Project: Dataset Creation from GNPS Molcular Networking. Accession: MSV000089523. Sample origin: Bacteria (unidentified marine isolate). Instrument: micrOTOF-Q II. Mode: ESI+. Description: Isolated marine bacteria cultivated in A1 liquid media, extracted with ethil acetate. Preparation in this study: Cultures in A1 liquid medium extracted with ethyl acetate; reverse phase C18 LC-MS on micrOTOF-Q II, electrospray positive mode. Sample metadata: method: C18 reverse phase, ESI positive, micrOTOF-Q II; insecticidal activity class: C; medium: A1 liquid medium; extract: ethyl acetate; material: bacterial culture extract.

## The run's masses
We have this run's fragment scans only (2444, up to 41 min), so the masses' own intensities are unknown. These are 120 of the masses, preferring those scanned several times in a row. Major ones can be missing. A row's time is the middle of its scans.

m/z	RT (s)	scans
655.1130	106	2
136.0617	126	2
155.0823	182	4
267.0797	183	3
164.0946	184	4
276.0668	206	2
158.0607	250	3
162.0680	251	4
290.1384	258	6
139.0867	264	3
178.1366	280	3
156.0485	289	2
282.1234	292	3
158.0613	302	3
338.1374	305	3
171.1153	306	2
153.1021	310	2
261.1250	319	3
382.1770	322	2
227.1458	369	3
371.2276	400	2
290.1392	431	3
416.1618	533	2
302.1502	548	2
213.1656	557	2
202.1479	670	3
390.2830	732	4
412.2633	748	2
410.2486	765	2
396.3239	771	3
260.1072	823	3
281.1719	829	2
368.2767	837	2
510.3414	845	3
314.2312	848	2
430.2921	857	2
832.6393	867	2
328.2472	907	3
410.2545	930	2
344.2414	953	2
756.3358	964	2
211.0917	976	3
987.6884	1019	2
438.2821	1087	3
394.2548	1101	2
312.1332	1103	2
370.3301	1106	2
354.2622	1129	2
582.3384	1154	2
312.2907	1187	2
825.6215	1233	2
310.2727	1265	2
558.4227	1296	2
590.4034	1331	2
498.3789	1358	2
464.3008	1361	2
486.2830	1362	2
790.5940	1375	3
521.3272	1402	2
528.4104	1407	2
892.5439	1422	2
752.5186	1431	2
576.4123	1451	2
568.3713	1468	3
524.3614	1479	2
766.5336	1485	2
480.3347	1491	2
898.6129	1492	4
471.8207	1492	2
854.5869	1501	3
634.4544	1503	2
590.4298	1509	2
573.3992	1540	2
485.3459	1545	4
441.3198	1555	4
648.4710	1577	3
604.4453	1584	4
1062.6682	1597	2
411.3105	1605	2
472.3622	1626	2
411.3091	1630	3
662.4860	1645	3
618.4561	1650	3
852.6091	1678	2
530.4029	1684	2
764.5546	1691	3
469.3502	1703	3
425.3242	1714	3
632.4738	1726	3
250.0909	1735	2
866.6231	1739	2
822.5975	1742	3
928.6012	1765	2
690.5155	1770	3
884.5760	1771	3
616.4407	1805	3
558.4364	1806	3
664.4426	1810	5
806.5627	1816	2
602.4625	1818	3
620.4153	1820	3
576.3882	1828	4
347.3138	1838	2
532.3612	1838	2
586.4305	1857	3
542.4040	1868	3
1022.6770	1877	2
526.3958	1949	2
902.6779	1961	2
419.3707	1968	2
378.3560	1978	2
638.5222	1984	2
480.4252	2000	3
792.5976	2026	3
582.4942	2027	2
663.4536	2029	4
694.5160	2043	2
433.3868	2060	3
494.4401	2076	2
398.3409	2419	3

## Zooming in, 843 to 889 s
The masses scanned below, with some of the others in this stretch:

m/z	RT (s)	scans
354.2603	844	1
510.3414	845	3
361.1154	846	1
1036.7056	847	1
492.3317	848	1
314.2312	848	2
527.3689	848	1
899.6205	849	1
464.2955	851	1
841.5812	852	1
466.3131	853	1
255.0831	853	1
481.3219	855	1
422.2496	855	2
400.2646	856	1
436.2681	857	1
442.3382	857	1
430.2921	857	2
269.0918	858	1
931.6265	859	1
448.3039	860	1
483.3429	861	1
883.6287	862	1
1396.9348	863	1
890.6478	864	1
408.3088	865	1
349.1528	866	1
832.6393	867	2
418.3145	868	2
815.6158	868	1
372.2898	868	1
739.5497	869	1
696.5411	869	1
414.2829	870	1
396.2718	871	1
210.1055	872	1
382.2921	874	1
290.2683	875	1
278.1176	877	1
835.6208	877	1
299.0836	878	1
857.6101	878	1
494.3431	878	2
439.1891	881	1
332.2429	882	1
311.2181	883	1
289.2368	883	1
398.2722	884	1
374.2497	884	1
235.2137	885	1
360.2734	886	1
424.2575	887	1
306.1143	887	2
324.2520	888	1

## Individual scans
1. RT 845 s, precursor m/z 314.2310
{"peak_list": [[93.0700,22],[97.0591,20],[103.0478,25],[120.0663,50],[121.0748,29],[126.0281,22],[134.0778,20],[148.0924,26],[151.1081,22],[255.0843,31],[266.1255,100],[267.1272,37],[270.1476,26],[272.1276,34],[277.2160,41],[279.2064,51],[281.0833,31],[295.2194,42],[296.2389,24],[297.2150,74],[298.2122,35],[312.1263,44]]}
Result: Small ions: 103.0478 C3H7N2O2+, 93.0700 C7H9+.

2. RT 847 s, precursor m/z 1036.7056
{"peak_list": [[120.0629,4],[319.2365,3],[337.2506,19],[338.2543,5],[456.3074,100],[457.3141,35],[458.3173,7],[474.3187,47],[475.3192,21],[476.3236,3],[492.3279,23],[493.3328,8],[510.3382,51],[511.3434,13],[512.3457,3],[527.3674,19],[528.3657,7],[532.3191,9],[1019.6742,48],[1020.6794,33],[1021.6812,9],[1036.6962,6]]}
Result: Likely Thr-CA, CC(O)C(NC(=O)CCC(C)C1CCC2C3C(O)CC4CC(O)CCC4(C)C3CC(O)C12C)C(=O)O or a close isomer (C28H47NO7, [2M+NH4]+). This ion alone may not settle the call. Estimated probability 0.84.
Peak formulas, by exact mass:
- m/z 1036.6962 C56H98N3O14+ (precursor)
- m/z 1019.6742 C56H95N2O14+ (loss of NH3)

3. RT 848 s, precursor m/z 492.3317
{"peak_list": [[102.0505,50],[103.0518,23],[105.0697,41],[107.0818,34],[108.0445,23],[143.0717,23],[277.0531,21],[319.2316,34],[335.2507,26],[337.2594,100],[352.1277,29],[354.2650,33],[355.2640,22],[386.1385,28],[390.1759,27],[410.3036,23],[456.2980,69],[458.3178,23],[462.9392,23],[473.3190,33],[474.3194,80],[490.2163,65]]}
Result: Elutes with scan 2, and the two masses fit one molecule, C28H47NO7, as [2M+NH4]+ there and [M+H-H2O]+ here. The ion is then C28H46NO6+.

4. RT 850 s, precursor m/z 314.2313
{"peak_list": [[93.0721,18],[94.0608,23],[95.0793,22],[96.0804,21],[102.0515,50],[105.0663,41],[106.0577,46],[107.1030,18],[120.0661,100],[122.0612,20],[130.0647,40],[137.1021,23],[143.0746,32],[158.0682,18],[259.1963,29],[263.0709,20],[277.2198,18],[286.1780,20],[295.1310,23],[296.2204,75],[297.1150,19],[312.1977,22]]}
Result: Best ion formula, uncertain: C17H32NO4+. Much of the strong signal is not assigned to this ion.

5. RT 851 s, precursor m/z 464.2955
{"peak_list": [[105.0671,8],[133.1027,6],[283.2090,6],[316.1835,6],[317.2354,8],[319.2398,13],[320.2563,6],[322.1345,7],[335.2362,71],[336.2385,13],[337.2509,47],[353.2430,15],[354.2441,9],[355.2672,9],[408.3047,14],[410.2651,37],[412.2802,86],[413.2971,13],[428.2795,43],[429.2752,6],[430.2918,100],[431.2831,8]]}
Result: Best ion formula, uncertain: C26H42NO6+. A better scan would help confirm this. Estimated probability 0.76.
Ranked candidates for C26H41NO6 [M+H]+:
- 7-oxo-glycodeoxycholate, CC(CCC(=O)NCC(=O)O)C1CCC2C3C(=O)CC4CC(O)CCC4(C)C3CC(O)C12C: 19%
- other: 81%
Peak formulas, by exact mass:
- m/z 428.2795 C26H38NO4+ (loss of 2 H2O)
- m/z 410.2651 C26H36NO3+ (loss of 3 H2O)
- m/z 408.3047 C24H42NO4+ (loss of C2O2)
- m/z 354.2441 C23H32NO2+
- m/z 353.2430 C24H33O2+
- m/z 337.2509 C24H33O+
- m/z 335.2362 C24H31O+
- m/z 320.2563 C20H34NO2+
- m/z 319.2398 C24H31+

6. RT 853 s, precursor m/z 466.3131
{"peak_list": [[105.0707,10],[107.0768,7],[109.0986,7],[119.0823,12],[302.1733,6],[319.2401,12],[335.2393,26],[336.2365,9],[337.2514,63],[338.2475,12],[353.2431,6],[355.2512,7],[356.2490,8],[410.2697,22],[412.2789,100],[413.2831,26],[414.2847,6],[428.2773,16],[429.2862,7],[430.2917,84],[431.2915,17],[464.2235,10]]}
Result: Likely glycocholic acid, CC(CCC(=O)NCC(=O)O)C1CCC2C3C(O)CC4CC(O)CCC4(C)C3CC(O)C12C or a close isomer (C26H43NO6, [M+H]+). Estimated probability 0.88.
Ranked candidates for C26H43NO6 [M+H]+:
- glycocholic acid, CC(CCC(=O)NCC(=O)O)C1CCC2C3C(O)CC4CC(O)CCC4(C)C3CC(O)C12C: 49%
- CC(CCC(=O)NCC(=O)O)C1CCC2C3(O)CCC4CC(O)CCC4(C)C3CC(O)C12C: 12%
- other: 39%
Peak formulas, by exact mass:
- m/z 430.2917 C26H40NO4+ (loss of 2 H2O)
- m/z 353.2431 C24H33O2+
- m/z 338.2475 C23H32NO+
- m/z 337.2514 C24H33O+
- m/z 336.2365 C16H34NO6+
- m/z 319.2401 C24H31+
- m/z 105.0707 C8H9+

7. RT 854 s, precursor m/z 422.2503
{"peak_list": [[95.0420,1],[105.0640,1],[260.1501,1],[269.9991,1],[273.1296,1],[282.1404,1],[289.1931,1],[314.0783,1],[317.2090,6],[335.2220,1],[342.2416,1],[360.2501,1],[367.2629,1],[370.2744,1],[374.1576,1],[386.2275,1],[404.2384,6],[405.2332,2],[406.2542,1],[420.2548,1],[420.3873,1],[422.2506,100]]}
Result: Mass differences fit H2O to 404.2384, 2 H2O to 386.2275. Formula candidates: C18H36N3O8+ 0.53. If right, neutral C18H35N3O8, [M+H]+. If C18H36N3O8+: assigned product ions: 404.2384 C18H34N3O7+, 386.2275 C18H32N3O6+, 360.2501 C17H34N3O5+, 317.2090 C15H29N2O5+, 289.1931 C17H25N2O2+, 260.1501 C12H22NO5+, 105.0640 C3H9N2O2+.

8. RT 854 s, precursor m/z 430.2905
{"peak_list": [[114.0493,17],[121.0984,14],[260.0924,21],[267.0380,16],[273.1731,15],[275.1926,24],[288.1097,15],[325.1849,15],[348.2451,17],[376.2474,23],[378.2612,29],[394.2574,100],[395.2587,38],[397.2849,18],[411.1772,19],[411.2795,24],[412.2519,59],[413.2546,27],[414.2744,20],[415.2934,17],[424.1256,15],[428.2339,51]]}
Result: Elutes with scan 6, and the two masses fit one molecule, C26H43NO6, as [M+H]+ there and [M+H-2H2O]+ here. That would make the ion C26H40NO4+.

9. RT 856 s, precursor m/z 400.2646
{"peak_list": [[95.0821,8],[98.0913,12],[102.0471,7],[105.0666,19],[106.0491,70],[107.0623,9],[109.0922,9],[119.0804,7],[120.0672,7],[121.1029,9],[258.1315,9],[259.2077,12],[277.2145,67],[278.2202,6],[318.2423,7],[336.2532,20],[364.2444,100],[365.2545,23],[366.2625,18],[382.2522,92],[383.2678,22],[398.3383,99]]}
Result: Mass differences fit H2O to 382.2522, 2 H2O to 364.2444. Small ions: 106.0491 C3H8NO3+.

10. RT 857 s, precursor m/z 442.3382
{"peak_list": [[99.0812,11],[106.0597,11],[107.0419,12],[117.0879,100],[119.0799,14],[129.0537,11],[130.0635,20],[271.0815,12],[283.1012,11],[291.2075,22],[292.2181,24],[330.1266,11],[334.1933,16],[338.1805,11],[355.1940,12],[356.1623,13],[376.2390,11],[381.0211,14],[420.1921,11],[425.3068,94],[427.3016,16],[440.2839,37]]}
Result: Best ion formula, uncertain: C21H48NO8+. A better scan would help confirm this. Much of the strong signal is not assigned to this ion.

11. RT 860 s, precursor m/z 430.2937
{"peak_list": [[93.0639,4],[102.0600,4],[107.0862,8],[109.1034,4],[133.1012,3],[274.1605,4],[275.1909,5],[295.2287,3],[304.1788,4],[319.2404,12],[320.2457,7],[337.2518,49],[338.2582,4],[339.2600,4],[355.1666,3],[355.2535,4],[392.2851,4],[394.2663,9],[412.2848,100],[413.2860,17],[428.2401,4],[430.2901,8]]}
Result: Appears at about the same time as scan 6, and together they fit one molecule, C26H43NO6, as [M+H]+ there and [M+H-2H2O]+ here. [M+H-2H2O]+ of C26H43NO6; a weak lead is glycocholic acid, CC(CCC(=O)NCC(=O)O)C1CCC2C3C(O)CC4CC(O)CCC4(C)C3CC(O)C12C or something close to it. Estimated probability 0.63.
Ranked candidates:
- glycocholic acid, CC(CCC(=O)NCC(=O)O)C1CCC2C3C(O)CC4CC(O)CCC4(C)C3CC(O)C12C as [M+H-2H2O]+: 17%
- CC(CCC(=O)NCC(=O)O)C1CCC2C3C(O)C=C4CC(O)CCC4(C)C3CCC12C as [M+H-H2O]+: 7%
- glycohyocholic acid, CC(CCC(=O)NCC(=O)O)C1CCC2C3C(O)C(O)C4CC(O)CCC4(C)C3CCC12C as [M+H-2H2O]+: 6%
- CC(CCC(=O)NCC(=O)O)C1CCC2C3CCC4CC(=O)CCC4(C)C3CC(O)C12C as [M+H-H2O]+ (in silico): 3%
- other: 67%
Peak formulas, by exact mass:
- m/z 430.2901 C26H40NO4+ (precursor)
- m/z 412.2848 C26H38NO3+ (loss of H2O)
- m/z 337.2518 C24H33O+ (loss of C2H7NO3)
- m/z 319.2404 C24H31+
- m/z 107.0862 C8H11+

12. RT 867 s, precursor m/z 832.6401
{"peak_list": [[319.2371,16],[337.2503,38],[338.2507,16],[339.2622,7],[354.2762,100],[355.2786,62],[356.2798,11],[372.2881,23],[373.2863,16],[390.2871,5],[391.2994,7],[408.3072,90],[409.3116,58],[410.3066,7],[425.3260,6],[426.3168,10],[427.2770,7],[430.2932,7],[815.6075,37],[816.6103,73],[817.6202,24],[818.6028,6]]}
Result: Best ion formula, uncertain: C48H86N3O8+. This ion alone may not settle the call. Estimated probability 0.81.
Peak formulas, by exact mass:
- m/z 816.6103 C47H82N3O8+ (loss of CH4)
- m/z 815.6075 C48H83N2O8+ (loss of NH3)
- m/z 425.3260 C25H45O5+
- m/z 355.2786 C21H39O4+
- m/z 339.2622 C19H35N2O3+

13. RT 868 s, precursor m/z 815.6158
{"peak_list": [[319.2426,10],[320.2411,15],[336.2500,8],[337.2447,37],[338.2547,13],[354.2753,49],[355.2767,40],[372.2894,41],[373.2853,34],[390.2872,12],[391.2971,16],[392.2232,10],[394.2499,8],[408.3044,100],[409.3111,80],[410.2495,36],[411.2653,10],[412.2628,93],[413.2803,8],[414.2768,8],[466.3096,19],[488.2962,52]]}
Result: Best ion formula, uncertain: C48H83N2O8+. A better scan would help confirm this. Estimated probability 0.88.
Peak formulas, by exact mass:
- m/z 488.2962 C28H42NO6+
- m/z 466.3096 C26H44NO6+
- m/z 414.2768 C29H36NO+
- m/z 394.2499 C29H32N+
- m/z 372.2894 C24H38NO2+
- m/z 355.2767 C23H35N2O+
- m/z 354.2753 C24H36NO+
- m/z 337.2447 C19H33N2O3+
- m/z 336.2500 C20H34NO3+
- m/z 320.2411 C16H34NO5+

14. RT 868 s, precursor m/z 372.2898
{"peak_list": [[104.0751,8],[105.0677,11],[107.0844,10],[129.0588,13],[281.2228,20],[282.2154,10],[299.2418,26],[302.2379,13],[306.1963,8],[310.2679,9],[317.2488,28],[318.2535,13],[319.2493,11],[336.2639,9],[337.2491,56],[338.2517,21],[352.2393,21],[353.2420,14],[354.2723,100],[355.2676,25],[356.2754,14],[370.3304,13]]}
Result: Best ion formula, uncertain: C24H38NO2+. Much of the strong signal is not assigned to this ion.

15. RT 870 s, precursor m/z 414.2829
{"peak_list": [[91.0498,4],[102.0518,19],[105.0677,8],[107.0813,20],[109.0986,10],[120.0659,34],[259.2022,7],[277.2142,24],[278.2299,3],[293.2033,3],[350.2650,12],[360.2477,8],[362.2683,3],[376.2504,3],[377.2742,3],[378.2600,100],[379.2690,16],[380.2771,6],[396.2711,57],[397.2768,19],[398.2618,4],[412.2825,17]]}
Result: Mass differences fit H2O to 396.2711, 2 H2O to 378.2600, CH2O2 + H2O to 350.2650. Formula candidates: C20H41NNaO6+ 0.29.

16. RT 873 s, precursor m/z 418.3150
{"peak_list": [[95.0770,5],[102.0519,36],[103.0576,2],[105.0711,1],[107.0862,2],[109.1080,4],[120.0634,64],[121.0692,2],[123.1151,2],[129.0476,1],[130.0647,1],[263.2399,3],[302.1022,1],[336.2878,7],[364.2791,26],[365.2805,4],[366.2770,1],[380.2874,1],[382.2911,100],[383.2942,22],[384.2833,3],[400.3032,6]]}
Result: Ion C22H44NO6+, likely [M+H]+ of C22H43NO6; structure open. Estimated probability 0.98.
Ranked candidates for C22H43NO6 [M+H]+:
- 2-(9,10-dihydroxyoctadecanoylamino)-3-hydroxybutanoic acid, CCCCCCCCC(O)C(O)CCCCCCCC(=O)NC(C(=O)O)C(C)O: 12%
- other: 88%
Peak formulas, by exact mass:
- m/z 400.3032 C22H42NO5+ (loss of H2O)
- m/z 382.2911 C22H40NO4+ (loss of 2 H2O)
- m/z 336.2878 C21H38NO2+
- m/z 120.0634 C4H10NO3+

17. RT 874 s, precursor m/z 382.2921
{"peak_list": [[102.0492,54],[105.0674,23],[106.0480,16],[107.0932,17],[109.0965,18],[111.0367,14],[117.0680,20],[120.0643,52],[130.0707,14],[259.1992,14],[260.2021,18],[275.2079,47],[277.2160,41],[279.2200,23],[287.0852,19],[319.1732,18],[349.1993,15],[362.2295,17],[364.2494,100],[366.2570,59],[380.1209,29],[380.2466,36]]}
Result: Small ions: 120.0643 C4H10NO3+, 106.0480 C3H8NO3+.

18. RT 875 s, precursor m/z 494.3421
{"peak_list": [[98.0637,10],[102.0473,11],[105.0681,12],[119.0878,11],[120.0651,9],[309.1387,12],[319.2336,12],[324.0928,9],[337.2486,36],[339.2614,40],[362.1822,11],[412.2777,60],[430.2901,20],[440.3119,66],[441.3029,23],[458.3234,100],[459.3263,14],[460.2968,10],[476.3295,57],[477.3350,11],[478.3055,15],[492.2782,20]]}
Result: Ion C28H48NO6+, likely [M+H]+ of C28H47NO6; structure open. Estimated probability 0.82. Likely class: Steroids and steroid derivatives. A better scan would help confirm this.
Ranked candidates for C28H47NO6 [M+H]+:
- CCOC(=O)CNC(=O)CCC(C)C1CCC2C3C(O)CC4CC(O)CCC4(C)C3CC(O)C12C: 17%
- other: 83%
Peak formulas, by exact mass:
- m/z 476.3295 C28H46NO5+ (loss of H2O)
- m/z 458.3234 C28H44NO4+ (loss of 2 H2O)
- m/z 441.3029 C28H41O4+ (loss of 2 H2O + NH3)
- m/z 440.3119 C28H42NO3+ (loss of 3 H2O)
- m/z 430.2901 C26H40NO4+
- m/z 120.0651 C4H10NO3+
- m/z 105.0681 C8H9+

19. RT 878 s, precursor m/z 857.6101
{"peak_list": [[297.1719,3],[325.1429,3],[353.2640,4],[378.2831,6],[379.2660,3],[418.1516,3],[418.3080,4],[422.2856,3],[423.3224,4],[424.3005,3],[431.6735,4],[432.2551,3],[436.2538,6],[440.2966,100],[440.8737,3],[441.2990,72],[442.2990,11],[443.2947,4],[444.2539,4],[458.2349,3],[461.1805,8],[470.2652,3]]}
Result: Ion C44H86N2NaO12+, likely [2M+Na]+ of C22H43NO6; structure open. Estimated probability 0.90. Likely class: Carboxylic acids and derivatives. This ion alone may not settle the call.
Peak formulas, by exact mass:
- m/z 378.2831 C19H40NO6+

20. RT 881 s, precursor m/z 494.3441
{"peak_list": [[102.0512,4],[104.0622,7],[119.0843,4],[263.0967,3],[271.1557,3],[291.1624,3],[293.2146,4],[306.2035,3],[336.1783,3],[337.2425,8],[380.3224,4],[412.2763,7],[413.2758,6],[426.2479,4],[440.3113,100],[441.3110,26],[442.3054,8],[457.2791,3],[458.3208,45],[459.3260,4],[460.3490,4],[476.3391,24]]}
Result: Ion C28H48NO6+, likely [M+H]+ of C28H47NO6; structure open. Estimated probability 0.90.
Ranked candidates for C28H47NO6 [M+H]+:
- CCOC(=O)CNC(=O)CCC(C)C1CCC2C3C(O)CC4CC(O)CCC4(C)C3CC(O)C12C: 20%
- other: 80%
Peak formulas, by exact mass:
- m/z 476.3391 C28H46NO5+ (loss of H2O)
- m/z 458.3208 C28H44NO4+ (loss of 2 H2O)
- m/z 440.3113 C28H42NO3+ (loss of 3 H2O)
- m/z 119.0843 C9H11+

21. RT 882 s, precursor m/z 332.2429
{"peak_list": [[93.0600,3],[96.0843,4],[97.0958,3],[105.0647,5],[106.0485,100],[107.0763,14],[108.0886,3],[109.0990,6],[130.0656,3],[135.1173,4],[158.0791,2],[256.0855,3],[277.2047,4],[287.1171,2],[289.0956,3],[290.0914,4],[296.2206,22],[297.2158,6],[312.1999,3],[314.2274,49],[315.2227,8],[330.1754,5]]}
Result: Ion C17H34NO5+, likely [M+H]+ of C17H33NO5; structure open. Estimated probability 0.84.
Peak formulas, by exact mass:
- m/z 314.2274 C17H32NO4+ (loss of H2O)
- m/z 296.2206 C17H30NO3+ (loss of 2 H2O)
- m/z 135.1173 C10H15+
- m/z 109.0990 C8H13+
- m/z 106.0485 C3H8NO3+

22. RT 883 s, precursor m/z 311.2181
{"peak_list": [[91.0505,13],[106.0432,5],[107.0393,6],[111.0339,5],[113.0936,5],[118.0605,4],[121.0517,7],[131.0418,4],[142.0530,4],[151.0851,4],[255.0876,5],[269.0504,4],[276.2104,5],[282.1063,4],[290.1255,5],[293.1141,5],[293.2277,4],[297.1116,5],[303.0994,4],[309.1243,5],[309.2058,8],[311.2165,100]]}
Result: The ion is C16H32NaO4+. This ion alone may not settle the call.

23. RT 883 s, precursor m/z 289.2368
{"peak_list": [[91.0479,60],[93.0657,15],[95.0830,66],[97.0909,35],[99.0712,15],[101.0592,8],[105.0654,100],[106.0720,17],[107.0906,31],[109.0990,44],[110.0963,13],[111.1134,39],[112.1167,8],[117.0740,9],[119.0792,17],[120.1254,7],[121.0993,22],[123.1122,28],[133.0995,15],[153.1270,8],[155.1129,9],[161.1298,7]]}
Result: Ion C16H33O4+, likely [M+H]+ of C16H32O4; structure open. Much of the strong signal is not assigned to this ion.

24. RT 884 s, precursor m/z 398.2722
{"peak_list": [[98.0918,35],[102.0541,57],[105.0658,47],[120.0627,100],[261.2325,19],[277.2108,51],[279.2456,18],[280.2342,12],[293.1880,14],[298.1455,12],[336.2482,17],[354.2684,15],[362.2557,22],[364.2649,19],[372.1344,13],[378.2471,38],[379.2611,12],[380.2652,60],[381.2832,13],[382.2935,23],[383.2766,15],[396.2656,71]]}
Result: Small ions: 102.0541 C4H8NO2+.

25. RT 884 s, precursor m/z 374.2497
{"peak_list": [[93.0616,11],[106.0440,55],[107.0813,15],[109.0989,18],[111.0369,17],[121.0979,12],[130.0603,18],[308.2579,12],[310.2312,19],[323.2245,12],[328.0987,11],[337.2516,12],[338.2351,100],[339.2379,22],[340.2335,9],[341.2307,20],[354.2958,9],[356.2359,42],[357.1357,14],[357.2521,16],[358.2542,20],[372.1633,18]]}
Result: Mass differences fit H2O to 356.2359, CH2O2 + H2O to 310.2312.

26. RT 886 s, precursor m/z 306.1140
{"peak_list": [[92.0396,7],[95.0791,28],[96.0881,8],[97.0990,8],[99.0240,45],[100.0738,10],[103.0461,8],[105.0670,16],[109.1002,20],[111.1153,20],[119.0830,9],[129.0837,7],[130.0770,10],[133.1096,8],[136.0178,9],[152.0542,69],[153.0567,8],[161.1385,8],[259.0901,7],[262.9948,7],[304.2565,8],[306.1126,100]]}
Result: Small ions: 111.1153 C8H15+, 97.0990 C7H13+.

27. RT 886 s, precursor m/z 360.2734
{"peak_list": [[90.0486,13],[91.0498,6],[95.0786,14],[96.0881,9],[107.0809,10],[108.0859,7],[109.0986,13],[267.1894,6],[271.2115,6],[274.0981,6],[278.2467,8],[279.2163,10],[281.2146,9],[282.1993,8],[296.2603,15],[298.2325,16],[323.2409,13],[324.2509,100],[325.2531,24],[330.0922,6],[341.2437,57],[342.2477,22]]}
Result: Best ion formula, uncertain: C19H38NO5+. Much of the strong signal is not assigned to this ion.

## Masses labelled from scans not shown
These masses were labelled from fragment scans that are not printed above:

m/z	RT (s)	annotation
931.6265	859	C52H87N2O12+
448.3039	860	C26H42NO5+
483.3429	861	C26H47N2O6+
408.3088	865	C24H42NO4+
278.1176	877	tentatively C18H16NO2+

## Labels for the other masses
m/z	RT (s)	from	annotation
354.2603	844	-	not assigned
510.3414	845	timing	probably [M+H]+ of the molecule that gives 1036.7056 (likely Thr-CA or an isomer)
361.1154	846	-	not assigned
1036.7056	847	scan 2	likely Thr-CA or an isomer, C28H47NO7 [2M+NH4]+
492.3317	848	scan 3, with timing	probably [M+H-H2O]+ of the molecule that gives 1036.7056 (likely Thr-CA or an isomer)
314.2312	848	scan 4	tentatively C17H32NO4+ (the spectrum may be mixed)
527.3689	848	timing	probably [M+NH4]+ of the molecule that gives 1036.7056 (likely Thr-CA or an isomer)
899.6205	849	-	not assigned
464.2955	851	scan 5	tentatively C26H42NO6+
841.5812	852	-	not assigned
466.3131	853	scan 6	likely glycocholic acid or an isomer, C26H43NO6 [M+H]+
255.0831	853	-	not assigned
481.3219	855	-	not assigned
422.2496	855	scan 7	not assigned
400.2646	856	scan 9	not assigned
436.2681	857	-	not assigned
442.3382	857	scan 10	tentatively C21H48NO8+ (the spectrum may be mixed)
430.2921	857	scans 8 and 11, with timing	probably [M+H-2H2O]+ of the molecule that gives 466.3131 (likely glycocholic acid or an isomer)
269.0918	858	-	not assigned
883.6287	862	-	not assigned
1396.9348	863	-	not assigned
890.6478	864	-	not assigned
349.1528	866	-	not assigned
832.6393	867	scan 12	tentatively C48H86N3O8+
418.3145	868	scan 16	probably C22H43NO6 [M+H]+
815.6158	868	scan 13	tentatively C48H83N2O8+
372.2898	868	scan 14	tentatively C24H38NO2+ (the spectrum may be mixed)
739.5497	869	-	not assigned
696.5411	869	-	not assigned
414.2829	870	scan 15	not assigned
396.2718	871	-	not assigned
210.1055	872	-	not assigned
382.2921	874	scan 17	not assigned
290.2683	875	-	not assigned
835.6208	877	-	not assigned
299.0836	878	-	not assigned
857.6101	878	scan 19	probably C22H43NO6 [2M+Na]+
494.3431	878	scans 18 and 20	probably C28H47NO6 [M+H]+
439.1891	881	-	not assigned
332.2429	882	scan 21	probably C17H33NO5 [M+H]+
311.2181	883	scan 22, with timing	probably [M+Na]+ of the molecule that gives 289.2368 (C16H32O4)
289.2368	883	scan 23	probably C16H32O4 [M+H]+ (the spectrum may be mixed)
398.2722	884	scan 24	not assigned
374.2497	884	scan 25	not assigned
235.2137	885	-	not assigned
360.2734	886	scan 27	tentatively C19H38NO5+ (the spectrum may be mixed)
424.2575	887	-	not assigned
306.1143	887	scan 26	not assigned
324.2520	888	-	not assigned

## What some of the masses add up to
- At 847 s, 4 masses probably come from one molecule, likely Thr-CA or an isomer (C28H47NO7): 1036.7056 [2M+NH4]+, 510.3414 [M+H]+, 527.3689 [M+NH4]+ and 492.3317 [M+H-H2O]+.
- At 853 s, 2 masses probably come from one molecule, likely glycocholic acid or an isomer (C26H43NO6): 466.3131 [M+H]+ and 430.2921 [M+H-2H2O]+.
- At 883 s, 2 masses probably come from one molecule, C16H32O4: 289.2368 [M+H]+ and 311.2181 [M+Na]+.